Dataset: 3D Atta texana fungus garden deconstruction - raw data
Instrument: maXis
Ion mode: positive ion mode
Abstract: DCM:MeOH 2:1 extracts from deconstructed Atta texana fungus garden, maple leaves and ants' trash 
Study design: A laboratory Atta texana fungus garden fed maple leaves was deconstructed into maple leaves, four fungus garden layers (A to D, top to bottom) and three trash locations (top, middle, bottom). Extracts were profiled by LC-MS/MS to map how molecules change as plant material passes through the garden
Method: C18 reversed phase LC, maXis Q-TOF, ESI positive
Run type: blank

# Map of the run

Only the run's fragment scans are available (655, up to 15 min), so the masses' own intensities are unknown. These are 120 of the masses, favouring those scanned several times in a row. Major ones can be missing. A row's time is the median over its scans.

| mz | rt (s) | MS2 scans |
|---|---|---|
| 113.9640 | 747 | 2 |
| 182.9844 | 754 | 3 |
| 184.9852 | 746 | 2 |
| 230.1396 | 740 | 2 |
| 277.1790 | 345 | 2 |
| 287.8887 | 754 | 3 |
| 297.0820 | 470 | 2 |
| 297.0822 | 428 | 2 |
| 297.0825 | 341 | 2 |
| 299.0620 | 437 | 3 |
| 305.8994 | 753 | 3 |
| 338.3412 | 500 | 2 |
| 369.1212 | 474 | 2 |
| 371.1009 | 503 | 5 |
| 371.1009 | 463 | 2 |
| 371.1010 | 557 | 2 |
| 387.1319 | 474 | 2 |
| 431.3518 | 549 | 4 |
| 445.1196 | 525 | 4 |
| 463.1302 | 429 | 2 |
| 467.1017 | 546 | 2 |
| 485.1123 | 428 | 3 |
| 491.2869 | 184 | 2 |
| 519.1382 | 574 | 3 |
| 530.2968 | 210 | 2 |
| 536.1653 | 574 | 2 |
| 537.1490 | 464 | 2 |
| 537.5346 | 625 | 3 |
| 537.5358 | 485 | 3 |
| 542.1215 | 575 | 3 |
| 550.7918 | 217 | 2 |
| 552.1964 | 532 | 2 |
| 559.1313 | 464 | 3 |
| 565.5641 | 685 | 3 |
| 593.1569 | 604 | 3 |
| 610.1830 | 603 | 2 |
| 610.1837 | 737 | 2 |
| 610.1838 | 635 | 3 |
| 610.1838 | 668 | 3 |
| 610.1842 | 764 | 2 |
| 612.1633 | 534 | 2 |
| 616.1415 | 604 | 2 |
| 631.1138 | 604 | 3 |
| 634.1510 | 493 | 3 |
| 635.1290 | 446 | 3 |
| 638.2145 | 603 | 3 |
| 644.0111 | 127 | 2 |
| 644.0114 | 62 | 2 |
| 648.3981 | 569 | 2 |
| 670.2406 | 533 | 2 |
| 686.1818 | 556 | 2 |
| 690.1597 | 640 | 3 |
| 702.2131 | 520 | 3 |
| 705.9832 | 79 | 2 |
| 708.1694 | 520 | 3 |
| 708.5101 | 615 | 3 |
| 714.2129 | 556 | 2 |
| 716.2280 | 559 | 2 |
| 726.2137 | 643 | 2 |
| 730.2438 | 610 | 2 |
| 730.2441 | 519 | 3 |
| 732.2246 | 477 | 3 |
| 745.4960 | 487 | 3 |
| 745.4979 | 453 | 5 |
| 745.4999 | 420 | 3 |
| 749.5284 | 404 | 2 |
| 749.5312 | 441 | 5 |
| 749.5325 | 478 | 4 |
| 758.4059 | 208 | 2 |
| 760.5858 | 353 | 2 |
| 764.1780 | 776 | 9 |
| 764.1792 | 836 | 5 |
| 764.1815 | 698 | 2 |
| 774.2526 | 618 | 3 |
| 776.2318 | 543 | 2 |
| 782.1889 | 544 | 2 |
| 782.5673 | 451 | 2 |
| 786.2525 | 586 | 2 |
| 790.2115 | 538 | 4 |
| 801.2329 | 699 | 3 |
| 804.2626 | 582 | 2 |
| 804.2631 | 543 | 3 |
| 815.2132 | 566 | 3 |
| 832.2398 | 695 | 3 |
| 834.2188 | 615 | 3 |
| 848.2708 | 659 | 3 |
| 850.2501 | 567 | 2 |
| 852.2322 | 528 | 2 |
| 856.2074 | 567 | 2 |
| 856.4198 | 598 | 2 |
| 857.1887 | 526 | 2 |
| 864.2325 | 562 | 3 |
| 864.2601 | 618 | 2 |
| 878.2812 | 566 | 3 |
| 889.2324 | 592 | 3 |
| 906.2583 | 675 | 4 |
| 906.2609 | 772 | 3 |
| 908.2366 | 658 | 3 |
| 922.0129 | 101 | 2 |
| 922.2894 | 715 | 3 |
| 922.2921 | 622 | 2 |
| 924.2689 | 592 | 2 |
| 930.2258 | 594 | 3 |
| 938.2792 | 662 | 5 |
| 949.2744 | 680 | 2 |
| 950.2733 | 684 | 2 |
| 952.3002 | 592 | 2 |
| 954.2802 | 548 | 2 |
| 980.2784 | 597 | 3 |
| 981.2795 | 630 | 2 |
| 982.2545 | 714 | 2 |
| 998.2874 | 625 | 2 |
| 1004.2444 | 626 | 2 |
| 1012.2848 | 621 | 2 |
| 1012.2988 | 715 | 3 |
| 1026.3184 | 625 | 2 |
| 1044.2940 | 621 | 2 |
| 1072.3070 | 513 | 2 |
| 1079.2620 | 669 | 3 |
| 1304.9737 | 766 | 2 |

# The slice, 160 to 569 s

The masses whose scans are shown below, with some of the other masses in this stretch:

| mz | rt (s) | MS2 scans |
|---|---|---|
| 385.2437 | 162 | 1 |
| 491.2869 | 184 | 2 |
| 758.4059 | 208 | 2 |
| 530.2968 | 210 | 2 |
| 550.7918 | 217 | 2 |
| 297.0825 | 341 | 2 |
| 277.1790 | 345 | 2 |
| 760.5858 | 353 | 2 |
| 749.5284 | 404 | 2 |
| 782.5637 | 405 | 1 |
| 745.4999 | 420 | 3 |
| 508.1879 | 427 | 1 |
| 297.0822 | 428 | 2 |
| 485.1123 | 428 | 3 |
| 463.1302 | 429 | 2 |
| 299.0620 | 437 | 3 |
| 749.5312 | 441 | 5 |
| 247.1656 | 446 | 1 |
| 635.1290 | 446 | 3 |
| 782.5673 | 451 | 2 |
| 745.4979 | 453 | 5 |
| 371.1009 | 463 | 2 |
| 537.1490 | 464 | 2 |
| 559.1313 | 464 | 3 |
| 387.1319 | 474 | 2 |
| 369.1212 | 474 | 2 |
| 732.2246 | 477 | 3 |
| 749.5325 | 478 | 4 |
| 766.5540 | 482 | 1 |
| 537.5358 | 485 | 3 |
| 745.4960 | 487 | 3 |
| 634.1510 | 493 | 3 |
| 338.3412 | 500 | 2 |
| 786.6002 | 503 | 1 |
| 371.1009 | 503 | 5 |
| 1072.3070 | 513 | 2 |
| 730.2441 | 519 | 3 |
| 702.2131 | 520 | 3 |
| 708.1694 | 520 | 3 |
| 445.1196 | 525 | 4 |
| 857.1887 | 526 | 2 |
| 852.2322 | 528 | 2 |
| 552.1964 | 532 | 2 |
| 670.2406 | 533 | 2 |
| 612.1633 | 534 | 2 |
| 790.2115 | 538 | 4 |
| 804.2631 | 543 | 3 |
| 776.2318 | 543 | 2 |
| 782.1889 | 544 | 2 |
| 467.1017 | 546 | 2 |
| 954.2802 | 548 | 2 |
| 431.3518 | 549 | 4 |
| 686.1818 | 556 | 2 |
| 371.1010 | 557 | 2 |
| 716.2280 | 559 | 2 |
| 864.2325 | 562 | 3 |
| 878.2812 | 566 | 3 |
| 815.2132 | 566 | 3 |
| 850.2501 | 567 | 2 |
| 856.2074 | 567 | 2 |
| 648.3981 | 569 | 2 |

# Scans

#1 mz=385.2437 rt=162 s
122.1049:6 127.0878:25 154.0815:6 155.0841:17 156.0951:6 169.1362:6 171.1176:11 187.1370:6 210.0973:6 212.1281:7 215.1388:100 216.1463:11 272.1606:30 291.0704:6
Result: Likely formula C18H32N4O5 ([M+H]+, ion C18H33N4O5+). Estimated probability 0.94.
Peaks:
- 154.0815 C3H12N3O4+
- 171.1176 C13H15+
- 212.1281 C11H18NO3+
- 215.1388 C10H19N2O3+
- 272.1606 C12H22N3O4+
Chance of each structure for C18H32N4O5 [M+H]+:
- CCC(C)C(N)C(=O)NCC(=O)N1CCCC1C(=O)NC(C(=O)O)C(C)C (in silico), p=0.11
- CC(C)CC(N)C(=O)NCC(=O)N1CCCC1C(=O)NC(C(=O)O)C(C)C (in silico), p=0.11
- none of these, p=0.78

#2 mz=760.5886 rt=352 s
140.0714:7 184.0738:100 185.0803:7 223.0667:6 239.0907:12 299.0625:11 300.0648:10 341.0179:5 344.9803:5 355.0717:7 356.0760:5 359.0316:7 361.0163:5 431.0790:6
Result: Likely the lipid PC 34:1 (C42H82NO8P, [M+H]+). A better scan would help confirm this. Estimated probability 0.79.
Peaks:
- 140.0714 C7H10NO2+
- 184.0738 C5H15NO4P+
- 185.0803 C9H13O4+
- 239.0907 C12H15O5+

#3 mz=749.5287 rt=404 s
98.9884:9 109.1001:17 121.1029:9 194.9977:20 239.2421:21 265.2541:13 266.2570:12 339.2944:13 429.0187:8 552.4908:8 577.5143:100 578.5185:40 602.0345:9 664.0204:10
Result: Best ion formula, uncertain: C40H78O10P+.

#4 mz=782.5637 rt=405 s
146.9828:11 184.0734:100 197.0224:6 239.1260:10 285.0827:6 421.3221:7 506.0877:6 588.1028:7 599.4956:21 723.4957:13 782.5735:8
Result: Best ion formula, uncertain: C42H82NNaO8P+. Estimated probability 0.64.
Peaks:
- 239.1260 C11H20NaO4+
- 723.4957 C39H73NaO8P+ (C3H9N lost)
- 782.5735 C42H82NNaO8P+ (precursor)

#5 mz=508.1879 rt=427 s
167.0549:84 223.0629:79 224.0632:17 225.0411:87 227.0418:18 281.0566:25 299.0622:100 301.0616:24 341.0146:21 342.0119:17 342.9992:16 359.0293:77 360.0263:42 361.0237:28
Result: Reads as siloxane background ion. Estimated probability 0.95.

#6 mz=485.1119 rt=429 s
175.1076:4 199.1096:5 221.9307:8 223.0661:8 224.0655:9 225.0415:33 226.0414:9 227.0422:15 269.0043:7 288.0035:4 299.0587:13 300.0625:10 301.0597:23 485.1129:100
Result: Reads as siloxane background ion. Estimated probability 0.90.

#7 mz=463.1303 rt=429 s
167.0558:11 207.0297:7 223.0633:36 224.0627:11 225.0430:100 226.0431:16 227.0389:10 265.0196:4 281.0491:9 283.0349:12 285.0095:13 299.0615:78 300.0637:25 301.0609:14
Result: Reads as siloxane background ion. Estimated probability 0.92.

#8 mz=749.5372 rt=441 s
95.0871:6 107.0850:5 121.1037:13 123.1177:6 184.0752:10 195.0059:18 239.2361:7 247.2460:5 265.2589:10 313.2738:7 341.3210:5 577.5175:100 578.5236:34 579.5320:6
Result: Likely formula C40H77O10P ([M+H]+, ion C40H78O10P+). Estimated probability 0.93. Likely class: Glycerophospholipids.
Peaks:
- 107.0850 C8H11+
- 195.0059 C5H8O6P+
- 239.2361 C16H31O+
- 313.2738 C19H37O3+
- 341.3210 C25H41+
- 577.5175 C37H69O4+
- 579.5320 C37H71O4+

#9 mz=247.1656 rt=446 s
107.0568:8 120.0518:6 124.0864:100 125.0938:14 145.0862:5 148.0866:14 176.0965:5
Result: Best ion formula, uncertain: C12H19N6+. Estimated probability 0.74.
Peaks:
- 124.0864 C6H10N3+
- 148.0866 C8H10N3+ (C4H9N3 lost)

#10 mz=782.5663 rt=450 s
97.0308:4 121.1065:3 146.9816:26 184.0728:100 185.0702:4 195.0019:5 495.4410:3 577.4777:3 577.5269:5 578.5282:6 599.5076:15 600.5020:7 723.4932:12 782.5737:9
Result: The ion is C42H82NNaO8P+. Estimated probability 0.97. Likely class: Glycerophospholipids.
Peaks:
- 146.9816 C2H5NaO4P+
- 195.0019 C3H9NaO6P+
- 723.4932 C39H73NaO8P+ (C3H9N lost)
- 782.5737 C42H82NNaO8P+ (precursor)

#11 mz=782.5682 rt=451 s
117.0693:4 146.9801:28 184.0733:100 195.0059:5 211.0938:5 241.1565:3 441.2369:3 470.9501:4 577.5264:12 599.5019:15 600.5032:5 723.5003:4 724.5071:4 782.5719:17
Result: The ion is C42H82NNaO8P+. Estimated probability 0.97. Likely class: Glycerophospholipids.
Peaks:
- 117.0693 C9H9+
- 211.0938 C9H16NaO4+
- 782.5719 C42H82NNaO8P+ (precursor)

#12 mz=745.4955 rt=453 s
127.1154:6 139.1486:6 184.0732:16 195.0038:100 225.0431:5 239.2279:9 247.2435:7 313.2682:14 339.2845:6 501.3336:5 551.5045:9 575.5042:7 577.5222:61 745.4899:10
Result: The ion is C38H75NaO10P+. A better scan would help confirm this.

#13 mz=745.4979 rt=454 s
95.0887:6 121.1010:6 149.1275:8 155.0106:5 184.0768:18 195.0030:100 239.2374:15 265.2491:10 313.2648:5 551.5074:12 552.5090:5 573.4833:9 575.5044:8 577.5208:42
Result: Best ion formula, uncertain: C38H75NaO10P+.
Peaks:
- 121.1010 C9H13+
- 195.0030 C3H9NaO6P+
- 239.2374 C16H31O+
- 265.2491 C16H34NaO+
- 573.4833 C35H66NaO4+
- 575.5044 C37H67O4+
- 577.5208 C37H69O4+

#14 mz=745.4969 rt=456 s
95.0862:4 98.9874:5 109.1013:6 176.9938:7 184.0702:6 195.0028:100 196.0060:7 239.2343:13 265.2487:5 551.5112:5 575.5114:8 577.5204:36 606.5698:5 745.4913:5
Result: Best ion formula, uncertain: C38H75NaO10P+.
Peaks:
- 95.0862 C7H11+
- 109.1013 C8H13+
- 195.0028 C3H9NaO6P+
- 265.2487 C16H34NaO+
- 577.5204 C37H69O4+
- 745.4913 C38H75NaO10P+ (precursor)

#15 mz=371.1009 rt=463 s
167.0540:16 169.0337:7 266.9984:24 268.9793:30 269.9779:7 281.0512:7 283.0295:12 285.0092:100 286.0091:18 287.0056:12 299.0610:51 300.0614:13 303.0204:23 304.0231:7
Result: Reads as siloxane background ion. Estimated probability 0.95.

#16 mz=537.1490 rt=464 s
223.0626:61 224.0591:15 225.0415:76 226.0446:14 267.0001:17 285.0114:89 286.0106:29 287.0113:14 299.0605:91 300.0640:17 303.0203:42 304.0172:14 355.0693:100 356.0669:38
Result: Reads as siloxane background ion. Estimated probability 0.95.

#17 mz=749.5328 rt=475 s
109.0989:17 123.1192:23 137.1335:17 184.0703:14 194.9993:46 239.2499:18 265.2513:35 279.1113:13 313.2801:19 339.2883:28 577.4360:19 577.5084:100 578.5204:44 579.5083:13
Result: Likely formula C40H77O10P ([M+H]+, ion C40H78O10P+). Estimated probability 0.79.
Peaks:
- 265.2513 C18H33O+
- 339.2883 C21H39O3+
- 579.5083 C33H72O5P+

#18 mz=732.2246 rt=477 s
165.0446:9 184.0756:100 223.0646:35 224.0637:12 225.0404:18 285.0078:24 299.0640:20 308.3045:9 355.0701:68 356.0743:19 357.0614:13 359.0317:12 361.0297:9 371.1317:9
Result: No confident match or formula.

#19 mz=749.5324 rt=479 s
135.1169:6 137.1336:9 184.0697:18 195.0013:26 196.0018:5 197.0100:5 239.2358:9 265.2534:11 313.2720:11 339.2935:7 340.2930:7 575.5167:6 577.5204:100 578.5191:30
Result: Likely formula C40H77O10P ([M+H]+, ion C40H78O10P+). Estimated probability 0.91. Likely class: Glycerophospholipids.
Peaks:
- 135.1169 C10H15+
- 239.2358 C16H31O+
- 265.2534 C18H33O+
- 313.2720 C19H37O3+
- 575.5167 C34H72O4P+
- 577.5204 C37H69O4+

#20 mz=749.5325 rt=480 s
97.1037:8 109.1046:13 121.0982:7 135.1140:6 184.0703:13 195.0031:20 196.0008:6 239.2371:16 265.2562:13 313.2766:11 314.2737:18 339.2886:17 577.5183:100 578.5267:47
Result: Likely formula C40H77O10P ([M+H]+, ion C40H78O10P+). Estimated probability 0.93. Likely class: Glycerophospholipids.
Peaks:
- 239.2371 C16H31O+
- 339.2886 C21H39O3+
- 577.5183 C37H69O4+

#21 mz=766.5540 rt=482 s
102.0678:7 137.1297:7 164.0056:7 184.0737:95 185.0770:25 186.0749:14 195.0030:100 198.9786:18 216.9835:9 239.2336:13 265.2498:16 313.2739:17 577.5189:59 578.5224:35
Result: Level 4: C40H81NO10P+.
Peaks:
- 184.0737 C5H15NO4P+
- 198.9786 C7H4O5P+
- 313.2739 C19H37O3+
- 577.5189 C37H69O4+

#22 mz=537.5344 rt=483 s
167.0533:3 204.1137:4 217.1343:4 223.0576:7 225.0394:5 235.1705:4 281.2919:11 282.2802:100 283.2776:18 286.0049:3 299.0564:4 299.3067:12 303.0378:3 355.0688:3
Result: [M+H]+ of C34H68N2O2; a weak lead is N-[2-(hexadecanoylamino)ethyl]hexadecanamide, CCCCCCCCCCCCCCCC(=O)NCCNC(=O)CCCCCCCCCCCCCCC or something close to it. Estimated probability 0.68. Likely class: Fatty Acyls. A better scan would help confirm this.
Peaks:
- 282.2802 C18H36NO+
- 299.3067 C18H39N2O+

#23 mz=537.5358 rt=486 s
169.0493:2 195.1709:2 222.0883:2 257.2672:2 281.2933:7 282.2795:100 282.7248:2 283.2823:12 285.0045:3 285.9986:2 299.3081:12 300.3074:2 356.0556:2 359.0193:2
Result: [M+H]+ of C34H68N2O2; a weak lead is N-[2-(hexadecanoylamino)ethyl]hexadecanamide, CCCCCCCCCCCCCCCC(=O)NCCNC(=O)CCCCCCCCCCCCCCC or something close to it. Estimated probability 0.67. Likely class: Fatty Acyls. A better scan would help confirm this.
Peaks:
- 282.2795 C18H36NO+

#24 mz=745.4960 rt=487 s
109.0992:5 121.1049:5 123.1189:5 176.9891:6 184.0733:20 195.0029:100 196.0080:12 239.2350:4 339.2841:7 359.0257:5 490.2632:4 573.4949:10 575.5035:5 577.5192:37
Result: Likely formula C38H75O10P ([M+Na]+, ion C38H75NaO10P+). Estimated probability 1.00. Likely class: Glycerophospholipids.
Peaks:
- 195.0029 C3H9NaO6P+
- 575.5035 C37H67O4+
- 577.5192 C37H69O4+

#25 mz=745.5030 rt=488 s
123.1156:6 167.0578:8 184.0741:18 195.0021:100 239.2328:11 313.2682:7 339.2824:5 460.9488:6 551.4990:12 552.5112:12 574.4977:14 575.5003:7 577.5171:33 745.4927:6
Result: Best ion formula, uncertain: C38H75NaO10P+.
Peaks:
- 195.0021 C3H9NaO6P+
- 551.4990 C33H68NaO4+
- 574.4977 C37H66O4+•

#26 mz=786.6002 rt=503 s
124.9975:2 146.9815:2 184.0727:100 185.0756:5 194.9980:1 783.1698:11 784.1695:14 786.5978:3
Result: PC 36:2, C44H84NO8P, [M+H]+; phosphatidylcholine by its class-specific fragments. Only the total of carbons and double bonds is known.
Peaks:
- 184.0727 C5H15NO4P+
- 786.5978 C44H85NO8P+ (precursor)

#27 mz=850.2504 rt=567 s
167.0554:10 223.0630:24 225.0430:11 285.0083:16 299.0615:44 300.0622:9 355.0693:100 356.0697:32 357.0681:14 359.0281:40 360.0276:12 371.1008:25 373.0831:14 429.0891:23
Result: Reads as siloxane background ion. Estimated probability 0.95.

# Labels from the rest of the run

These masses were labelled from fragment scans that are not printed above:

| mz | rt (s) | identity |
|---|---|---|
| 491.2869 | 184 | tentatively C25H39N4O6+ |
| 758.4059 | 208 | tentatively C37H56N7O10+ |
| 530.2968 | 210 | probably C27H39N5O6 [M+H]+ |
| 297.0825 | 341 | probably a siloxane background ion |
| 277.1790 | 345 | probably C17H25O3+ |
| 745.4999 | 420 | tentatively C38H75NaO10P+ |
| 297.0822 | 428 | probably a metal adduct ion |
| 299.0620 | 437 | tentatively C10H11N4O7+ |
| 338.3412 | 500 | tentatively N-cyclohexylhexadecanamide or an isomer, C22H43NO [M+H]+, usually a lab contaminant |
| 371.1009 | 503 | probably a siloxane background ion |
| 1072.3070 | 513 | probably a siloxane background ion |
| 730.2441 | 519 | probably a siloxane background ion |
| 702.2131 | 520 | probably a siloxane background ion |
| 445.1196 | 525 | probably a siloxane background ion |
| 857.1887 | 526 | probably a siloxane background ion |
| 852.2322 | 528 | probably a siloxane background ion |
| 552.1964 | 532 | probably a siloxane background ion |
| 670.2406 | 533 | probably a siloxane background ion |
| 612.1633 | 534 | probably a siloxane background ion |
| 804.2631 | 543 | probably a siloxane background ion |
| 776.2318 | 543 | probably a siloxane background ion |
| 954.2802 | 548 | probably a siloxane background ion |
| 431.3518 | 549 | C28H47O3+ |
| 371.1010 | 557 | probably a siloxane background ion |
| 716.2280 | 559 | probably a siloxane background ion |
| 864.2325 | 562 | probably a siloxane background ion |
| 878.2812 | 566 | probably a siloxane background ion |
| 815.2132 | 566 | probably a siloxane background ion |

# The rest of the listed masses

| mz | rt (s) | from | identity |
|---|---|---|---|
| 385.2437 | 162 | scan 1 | probably C18H32N4O5 [M+H]+ |
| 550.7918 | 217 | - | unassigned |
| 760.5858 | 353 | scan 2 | likely PC 34:1, C42H82NO8P [M+H]+ |
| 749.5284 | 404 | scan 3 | tentatively C40H78O10P+ |
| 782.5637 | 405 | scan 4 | tentatively C42H82NNaO8P+ |
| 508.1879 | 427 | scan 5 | probably a siloxane background ion |
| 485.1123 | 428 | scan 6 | probably a siloxane background ion |
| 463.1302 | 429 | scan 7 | probably a siloxane background ion |
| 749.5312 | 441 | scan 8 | probably C40H77O10P [M+H]+ |
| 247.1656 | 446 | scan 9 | tentatively C12H19N6+ |
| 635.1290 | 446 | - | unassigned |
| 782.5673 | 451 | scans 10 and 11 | C42H82NNaO8P+ |
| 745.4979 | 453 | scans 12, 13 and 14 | probably C38H75NaO10P+ |
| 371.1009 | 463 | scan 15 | probably a siloxane background ion |
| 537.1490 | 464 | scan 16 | probably a siloxane background ion |
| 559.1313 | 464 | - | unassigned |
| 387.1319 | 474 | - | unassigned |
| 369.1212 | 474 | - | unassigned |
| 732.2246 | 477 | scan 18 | unassigned |
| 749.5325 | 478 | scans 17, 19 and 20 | probably C40H77O10P [M+H]+ |
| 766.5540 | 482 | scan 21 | C40H81NO10P+ |
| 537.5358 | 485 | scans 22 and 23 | tentatively N-[2-(hexadecanoylamino)ethyl]hexadecanamide or an isomer, C34H68N2O2 [M+H]+, usually a lab contaminant |
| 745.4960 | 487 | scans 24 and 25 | probably C38H75O10P [M+Na]+ |
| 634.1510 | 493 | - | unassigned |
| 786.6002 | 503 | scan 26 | PC 36:2, C44H84NO8P [M+H]+ |
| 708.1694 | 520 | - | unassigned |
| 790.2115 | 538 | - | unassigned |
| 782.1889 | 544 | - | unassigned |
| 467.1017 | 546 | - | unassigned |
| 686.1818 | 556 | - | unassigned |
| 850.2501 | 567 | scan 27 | probably a siloxane background ion |
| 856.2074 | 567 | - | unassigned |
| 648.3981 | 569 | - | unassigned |